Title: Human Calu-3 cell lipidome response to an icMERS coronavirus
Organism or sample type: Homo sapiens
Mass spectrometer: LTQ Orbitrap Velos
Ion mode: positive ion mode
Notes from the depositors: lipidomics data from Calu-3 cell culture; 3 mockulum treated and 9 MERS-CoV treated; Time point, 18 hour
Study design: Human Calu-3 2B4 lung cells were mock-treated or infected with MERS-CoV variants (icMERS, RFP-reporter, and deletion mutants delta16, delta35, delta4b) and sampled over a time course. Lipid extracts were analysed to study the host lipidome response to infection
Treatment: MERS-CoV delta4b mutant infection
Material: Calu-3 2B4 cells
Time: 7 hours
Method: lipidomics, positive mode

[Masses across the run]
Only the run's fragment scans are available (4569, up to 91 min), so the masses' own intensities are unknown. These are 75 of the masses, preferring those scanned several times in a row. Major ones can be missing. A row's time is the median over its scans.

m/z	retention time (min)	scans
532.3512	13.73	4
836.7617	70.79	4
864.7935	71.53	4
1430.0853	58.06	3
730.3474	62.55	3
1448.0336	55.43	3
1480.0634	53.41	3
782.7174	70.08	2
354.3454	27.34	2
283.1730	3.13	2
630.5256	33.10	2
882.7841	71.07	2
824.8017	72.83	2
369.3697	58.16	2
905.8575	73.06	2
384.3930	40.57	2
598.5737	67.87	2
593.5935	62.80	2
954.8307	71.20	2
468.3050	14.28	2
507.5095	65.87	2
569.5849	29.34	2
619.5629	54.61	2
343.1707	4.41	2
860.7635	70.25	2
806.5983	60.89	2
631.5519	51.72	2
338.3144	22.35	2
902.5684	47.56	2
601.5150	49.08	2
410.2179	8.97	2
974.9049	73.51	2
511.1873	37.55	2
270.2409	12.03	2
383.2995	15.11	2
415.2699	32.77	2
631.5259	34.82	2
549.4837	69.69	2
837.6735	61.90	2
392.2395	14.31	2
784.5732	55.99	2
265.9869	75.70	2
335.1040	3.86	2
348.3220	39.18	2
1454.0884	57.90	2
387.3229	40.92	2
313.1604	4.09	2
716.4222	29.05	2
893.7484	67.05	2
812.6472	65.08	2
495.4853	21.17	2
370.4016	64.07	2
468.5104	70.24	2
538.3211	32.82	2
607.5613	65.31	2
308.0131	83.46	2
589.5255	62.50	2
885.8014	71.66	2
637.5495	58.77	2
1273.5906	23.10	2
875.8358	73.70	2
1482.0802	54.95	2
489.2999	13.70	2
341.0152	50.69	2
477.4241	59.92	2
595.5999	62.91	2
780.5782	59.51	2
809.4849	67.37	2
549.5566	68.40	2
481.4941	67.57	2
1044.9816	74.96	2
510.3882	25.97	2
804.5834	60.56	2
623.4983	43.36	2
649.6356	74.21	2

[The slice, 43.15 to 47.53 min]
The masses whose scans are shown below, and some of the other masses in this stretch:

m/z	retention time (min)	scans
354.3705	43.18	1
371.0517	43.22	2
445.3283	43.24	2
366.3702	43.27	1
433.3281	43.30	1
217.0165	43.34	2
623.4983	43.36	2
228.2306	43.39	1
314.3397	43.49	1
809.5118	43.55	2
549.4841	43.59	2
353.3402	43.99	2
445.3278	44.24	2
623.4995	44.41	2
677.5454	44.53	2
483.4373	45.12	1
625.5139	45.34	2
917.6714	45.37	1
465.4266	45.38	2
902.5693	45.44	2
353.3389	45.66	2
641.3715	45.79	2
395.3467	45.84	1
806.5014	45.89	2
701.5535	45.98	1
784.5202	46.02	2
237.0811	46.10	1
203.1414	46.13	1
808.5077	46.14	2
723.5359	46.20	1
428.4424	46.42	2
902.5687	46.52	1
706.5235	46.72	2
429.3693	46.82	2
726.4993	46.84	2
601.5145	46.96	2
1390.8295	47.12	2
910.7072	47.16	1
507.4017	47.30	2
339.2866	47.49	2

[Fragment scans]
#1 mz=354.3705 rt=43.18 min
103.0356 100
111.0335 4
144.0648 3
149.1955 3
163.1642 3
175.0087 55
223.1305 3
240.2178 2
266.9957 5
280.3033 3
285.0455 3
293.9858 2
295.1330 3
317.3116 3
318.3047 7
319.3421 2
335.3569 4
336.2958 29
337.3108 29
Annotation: Best ion formula, uncertain: C23H48NO+. This scan alone may not settle the call.

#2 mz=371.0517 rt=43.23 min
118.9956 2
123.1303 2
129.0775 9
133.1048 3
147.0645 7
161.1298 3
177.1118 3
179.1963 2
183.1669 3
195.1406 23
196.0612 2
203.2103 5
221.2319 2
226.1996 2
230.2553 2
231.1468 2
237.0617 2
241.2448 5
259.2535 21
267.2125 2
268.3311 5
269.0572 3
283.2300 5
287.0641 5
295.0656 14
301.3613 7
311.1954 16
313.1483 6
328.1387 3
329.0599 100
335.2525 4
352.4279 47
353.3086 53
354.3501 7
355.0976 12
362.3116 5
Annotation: Reads as metal adduct ion. This scan alone may not settle the call. Estimated probability 0.76.

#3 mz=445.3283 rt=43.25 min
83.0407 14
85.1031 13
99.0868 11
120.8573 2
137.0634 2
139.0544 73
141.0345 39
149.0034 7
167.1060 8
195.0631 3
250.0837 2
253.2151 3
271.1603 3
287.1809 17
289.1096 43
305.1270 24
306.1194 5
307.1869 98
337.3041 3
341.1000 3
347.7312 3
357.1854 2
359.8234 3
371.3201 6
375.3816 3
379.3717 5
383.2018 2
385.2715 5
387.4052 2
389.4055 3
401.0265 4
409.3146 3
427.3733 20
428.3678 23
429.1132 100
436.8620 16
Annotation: Best ion formula, uncertain: C28H45O4+. This scan alone may not settle the call. Much of the strong signal is not assigned to this ion.

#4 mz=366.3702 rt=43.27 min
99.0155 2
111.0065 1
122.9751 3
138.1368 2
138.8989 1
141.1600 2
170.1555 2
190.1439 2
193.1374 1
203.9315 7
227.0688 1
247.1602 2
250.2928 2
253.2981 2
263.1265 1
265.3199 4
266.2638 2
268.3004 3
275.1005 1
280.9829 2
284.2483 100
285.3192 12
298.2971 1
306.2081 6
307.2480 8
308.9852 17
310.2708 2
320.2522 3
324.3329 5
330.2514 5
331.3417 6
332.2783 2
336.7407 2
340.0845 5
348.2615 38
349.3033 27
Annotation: Ion formula C24H48NO+; adduct and structure open. This scan alone may not settle the call.

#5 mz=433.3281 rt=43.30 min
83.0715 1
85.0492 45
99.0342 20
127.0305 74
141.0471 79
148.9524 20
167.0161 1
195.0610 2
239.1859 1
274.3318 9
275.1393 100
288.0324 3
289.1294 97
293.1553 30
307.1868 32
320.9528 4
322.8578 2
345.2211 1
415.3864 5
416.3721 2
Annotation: Best ion formula, uncertain: C27H45O4+. This scan alone may not settle the call. Much of the strong signal is not assigned to this ion.

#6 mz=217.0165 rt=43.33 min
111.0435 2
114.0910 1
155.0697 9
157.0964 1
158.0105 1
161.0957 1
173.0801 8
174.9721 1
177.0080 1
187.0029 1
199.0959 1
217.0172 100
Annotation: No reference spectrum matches. No formula scored well. By mass alone: 111.0435 C6H7O2+.

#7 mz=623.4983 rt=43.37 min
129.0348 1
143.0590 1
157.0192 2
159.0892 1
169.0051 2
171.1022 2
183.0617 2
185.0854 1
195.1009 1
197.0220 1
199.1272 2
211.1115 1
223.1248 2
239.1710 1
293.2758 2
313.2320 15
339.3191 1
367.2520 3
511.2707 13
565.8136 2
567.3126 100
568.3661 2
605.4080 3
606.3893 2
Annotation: Ion formula C41H67O4+; adduct and structure open. This scan alone may not settle the call. Much of the strong signal is not assigned to this ion.

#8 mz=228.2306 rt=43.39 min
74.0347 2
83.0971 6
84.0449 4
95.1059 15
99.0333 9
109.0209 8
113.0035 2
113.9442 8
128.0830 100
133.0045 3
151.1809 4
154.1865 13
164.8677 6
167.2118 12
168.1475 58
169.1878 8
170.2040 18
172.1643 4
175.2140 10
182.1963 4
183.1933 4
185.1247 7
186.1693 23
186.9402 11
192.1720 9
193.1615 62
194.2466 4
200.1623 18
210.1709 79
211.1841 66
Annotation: Best ion formula, uncertain: C14H30NO+. Much of the strong signal is not assigned to this ion.

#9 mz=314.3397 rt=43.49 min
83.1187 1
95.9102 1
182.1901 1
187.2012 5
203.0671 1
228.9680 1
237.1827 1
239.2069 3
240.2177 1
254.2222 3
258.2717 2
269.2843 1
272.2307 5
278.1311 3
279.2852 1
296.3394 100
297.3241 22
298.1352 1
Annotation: Best ion formula, uncertain: C20H44NO+. This scan alone may not settle the call.

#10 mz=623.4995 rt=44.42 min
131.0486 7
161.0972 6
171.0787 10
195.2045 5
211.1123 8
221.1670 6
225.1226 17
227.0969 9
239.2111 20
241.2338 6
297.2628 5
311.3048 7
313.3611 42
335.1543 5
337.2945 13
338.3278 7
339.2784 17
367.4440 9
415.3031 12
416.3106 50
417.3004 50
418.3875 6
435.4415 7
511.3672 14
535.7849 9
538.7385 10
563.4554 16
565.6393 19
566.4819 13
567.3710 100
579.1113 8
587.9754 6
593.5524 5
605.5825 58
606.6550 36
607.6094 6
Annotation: Ion formula C41H67O4+; adduct and structure open. This scan alone may not settle the call.

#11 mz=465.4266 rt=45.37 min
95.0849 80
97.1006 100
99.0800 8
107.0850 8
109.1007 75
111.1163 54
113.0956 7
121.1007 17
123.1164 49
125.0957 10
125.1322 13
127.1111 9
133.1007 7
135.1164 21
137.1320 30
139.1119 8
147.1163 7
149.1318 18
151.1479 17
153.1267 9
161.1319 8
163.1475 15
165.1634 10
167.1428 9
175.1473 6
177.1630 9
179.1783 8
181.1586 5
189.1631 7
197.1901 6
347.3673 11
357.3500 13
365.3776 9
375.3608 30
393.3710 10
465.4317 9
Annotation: Best ion formula, uncertain: C30H57O3+. Estimated probability 0.58.
Annotated peaks:
  m/z 465.4317 C30H57O3+ (precursor)
  m/z 393.3710 C26H49O2+ (loss of C4H8O)
  m/z 375.3608 C26H47O+ (loss of C4H10O2)
  m/z 365.3776 C25H49O+
  m/z 347.3673 C25H47+
  m/z 197.1901 C13H25O+
  m/z 189.1631 C14H21+
  m/z 181.1586 C12H21O+
  m/z 179.1783 C13H23+
  m/z 177.1630 C13H21+
  m/z 175.1473 C13H19+
  m/z 167.1428 C11H19O+
  m/z 165.1634 C12H21+
  m/z 163.1475 C12H19+
  m/z 161.1319 C12H17+
  m/z 153.1267 C10H17O+
  m/z 151.1479 C11H19+
  m/z 149.1318 C11H17+
  m/z 147.1163 C11H15+
  m/z 139.1119 C9H15O+
  m/z 137.1320 C10H17+
  m/z 135.1164 C10H15+
  m/z 133.1007 C10H13+
  m/z 127.1111 C8H15O+
  m/z 125.1322 C9H17+
  m/z 125.0957 C8H13O+
  m/z 123.1164 C9H15+
  m/z 121.1007 C9H13+
  m/z 113.0956 C7H13O+
  m/z 111.1163 C8H15+
  m/z 109.1007 C8H13+
  m/z 107.0850 C8H11+
  m/z 99.0800 C6H11O+
  m/z 97.1006 C7H13+
  m/z 95.0849 C7H11+

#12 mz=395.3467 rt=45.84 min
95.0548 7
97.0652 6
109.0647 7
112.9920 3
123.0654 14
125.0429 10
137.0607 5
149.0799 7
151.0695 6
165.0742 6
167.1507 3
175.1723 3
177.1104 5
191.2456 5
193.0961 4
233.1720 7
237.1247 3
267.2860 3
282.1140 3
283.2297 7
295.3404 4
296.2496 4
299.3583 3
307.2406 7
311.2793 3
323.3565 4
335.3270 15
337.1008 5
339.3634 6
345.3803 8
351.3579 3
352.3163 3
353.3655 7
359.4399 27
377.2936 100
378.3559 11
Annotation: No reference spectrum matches. No formula scored well. Precursor loses C2H4O2 to 335.3270. By mass alone: 109.0647 C7H9O+.

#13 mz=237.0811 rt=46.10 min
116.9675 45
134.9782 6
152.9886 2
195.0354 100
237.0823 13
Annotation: Reads as inorganic or metal-containing ion. Estimated probability 0.93.

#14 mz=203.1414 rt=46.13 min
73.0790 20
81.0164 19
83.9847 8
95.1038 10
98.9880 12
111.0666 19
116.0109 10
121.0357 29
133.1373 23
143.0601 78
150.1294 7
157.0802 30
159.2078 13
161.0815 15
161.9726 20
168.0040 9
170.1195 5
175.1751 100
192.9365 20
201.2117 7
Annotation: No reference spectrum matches. No formula scored well.

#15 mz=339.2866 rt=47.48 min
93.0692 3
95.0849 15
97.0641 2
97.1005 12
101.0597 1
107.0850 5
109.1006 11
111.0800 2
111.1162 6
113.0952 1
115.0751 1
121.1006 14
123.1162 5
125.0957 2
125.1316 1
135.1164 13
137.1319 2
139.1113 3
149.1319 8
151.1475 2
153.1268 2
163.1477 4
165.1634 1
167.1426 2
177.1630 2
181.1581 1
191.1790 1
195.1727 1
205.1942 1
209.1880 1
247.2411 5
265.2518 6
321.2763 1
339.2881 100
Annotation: Ion formula C21H39O3+; adduct and structure open. Estimated probability 1.00.
Annotated peaks:
  m/z 339.2881 C21H39O3+ (precursor)
  m/z 265.2518 C18H33O+ (loss of C3H6O2)
  m/z 247.2411 C18H31+ (loss of C3H8O3)
  m/z 205.1942 C15H25+
  m/z 191.1790 C14H23+
  m/z 181.1581 C12H21O+
  m/z 177.1630 C13H21+
  m/z 167.1426 C11H19O+
  m/z 165.1634 C12H21+
  m/z 163.1477 C12H19+
  m/z 153.1268 C10H17O+
  m/z 151.1475 C11H19+
  m/z 149.1319 C11H17+
  m/z 139.1113 C9H15O+
  m/z 137.1319 C10H17+
  m/z 135.1164 C10H15+
  m/z 125.1316 C9H17+
  m/z 125.0957 C8H13O+
  m/z 123.1162 C9H15+
  m/z 121.1006 C9H13+
  m/z 113.0952 C7H13O+
  m/z 111.1162 C8H15+
  m/z 111.0800 C7H11O+
  m/z 109.1006 C8H13+
  m/z 107.0850 C8H11+
  m/z 97.1005 C7H13+
  m/z 97.0641 C6H9O+
  m/z 95.0849 C7H11+
  m/z 93.0692 C7H9+

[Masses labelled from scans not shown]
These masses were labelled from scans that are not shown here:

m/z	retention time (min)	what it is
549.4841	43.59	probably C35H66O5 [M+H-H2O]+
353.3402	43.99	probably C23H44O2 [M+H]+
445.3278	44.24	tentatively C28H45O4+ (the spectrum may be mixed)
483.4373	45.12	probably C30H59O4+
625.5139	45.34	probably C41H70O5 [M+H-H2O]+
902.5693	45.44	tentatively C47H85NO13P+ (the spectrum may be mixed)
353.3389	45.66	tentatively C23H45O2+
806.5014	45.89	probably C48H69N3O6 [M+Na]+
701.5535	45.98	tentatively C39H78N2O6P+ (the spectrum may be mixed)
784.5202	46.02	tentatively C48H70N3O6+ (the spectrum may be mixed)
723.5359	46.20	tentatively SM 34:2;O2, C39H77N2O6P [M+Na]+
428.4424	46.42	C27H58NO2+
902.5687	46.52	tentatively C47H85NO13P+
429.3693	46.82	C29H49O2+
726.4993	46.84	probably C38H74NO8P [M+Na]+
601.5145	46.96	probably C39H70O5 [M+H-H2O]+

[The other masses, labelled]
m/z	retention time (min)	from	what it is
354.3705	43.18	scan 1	tentatively C23H48NO+
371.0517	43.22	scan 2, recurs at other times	probably a metal adduct ion (perhaps background, or a peak's tail)
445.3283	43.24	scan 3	tentatively C28H45O4+ (the spectrum may be mixed)
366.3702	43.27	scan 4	probably C24H48NO+
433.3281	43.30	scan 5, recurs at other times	tentatively C27H45O4+ (the spectrum may be mixed) (perhaps background, or a peak's tail)
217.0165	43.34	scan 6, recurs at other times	unknown (perhaps background, or a peak's tail)
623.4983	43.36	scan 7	probably C41H67O4+ (the spectrum may be mixed)
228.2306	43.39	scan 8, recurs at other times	tentatively C14H30NO+ (the spectrum may be mixed) (perhaps background, or a peak's tail)
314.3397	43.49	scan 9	tentatively C20H44NO+
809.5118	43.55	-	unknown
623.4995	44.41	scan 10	probably C41H67O4+
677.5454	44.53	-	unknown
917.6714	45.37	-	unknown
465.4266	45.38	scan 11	tentatively C30H57O3+
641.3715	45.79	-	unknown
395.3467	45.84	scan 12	unknown
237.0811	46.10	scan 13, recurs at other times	probably an inorganic or metal-containing ion (perhaps background, or a peak's tail)
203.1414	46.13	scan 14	unknown
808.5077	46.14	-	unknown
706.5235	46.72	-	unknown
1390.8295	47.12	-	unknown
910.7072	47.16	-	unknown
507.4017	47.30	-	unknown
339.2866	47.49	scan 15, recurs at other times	C21H39O3+ (perhaps background, or a peak's tail)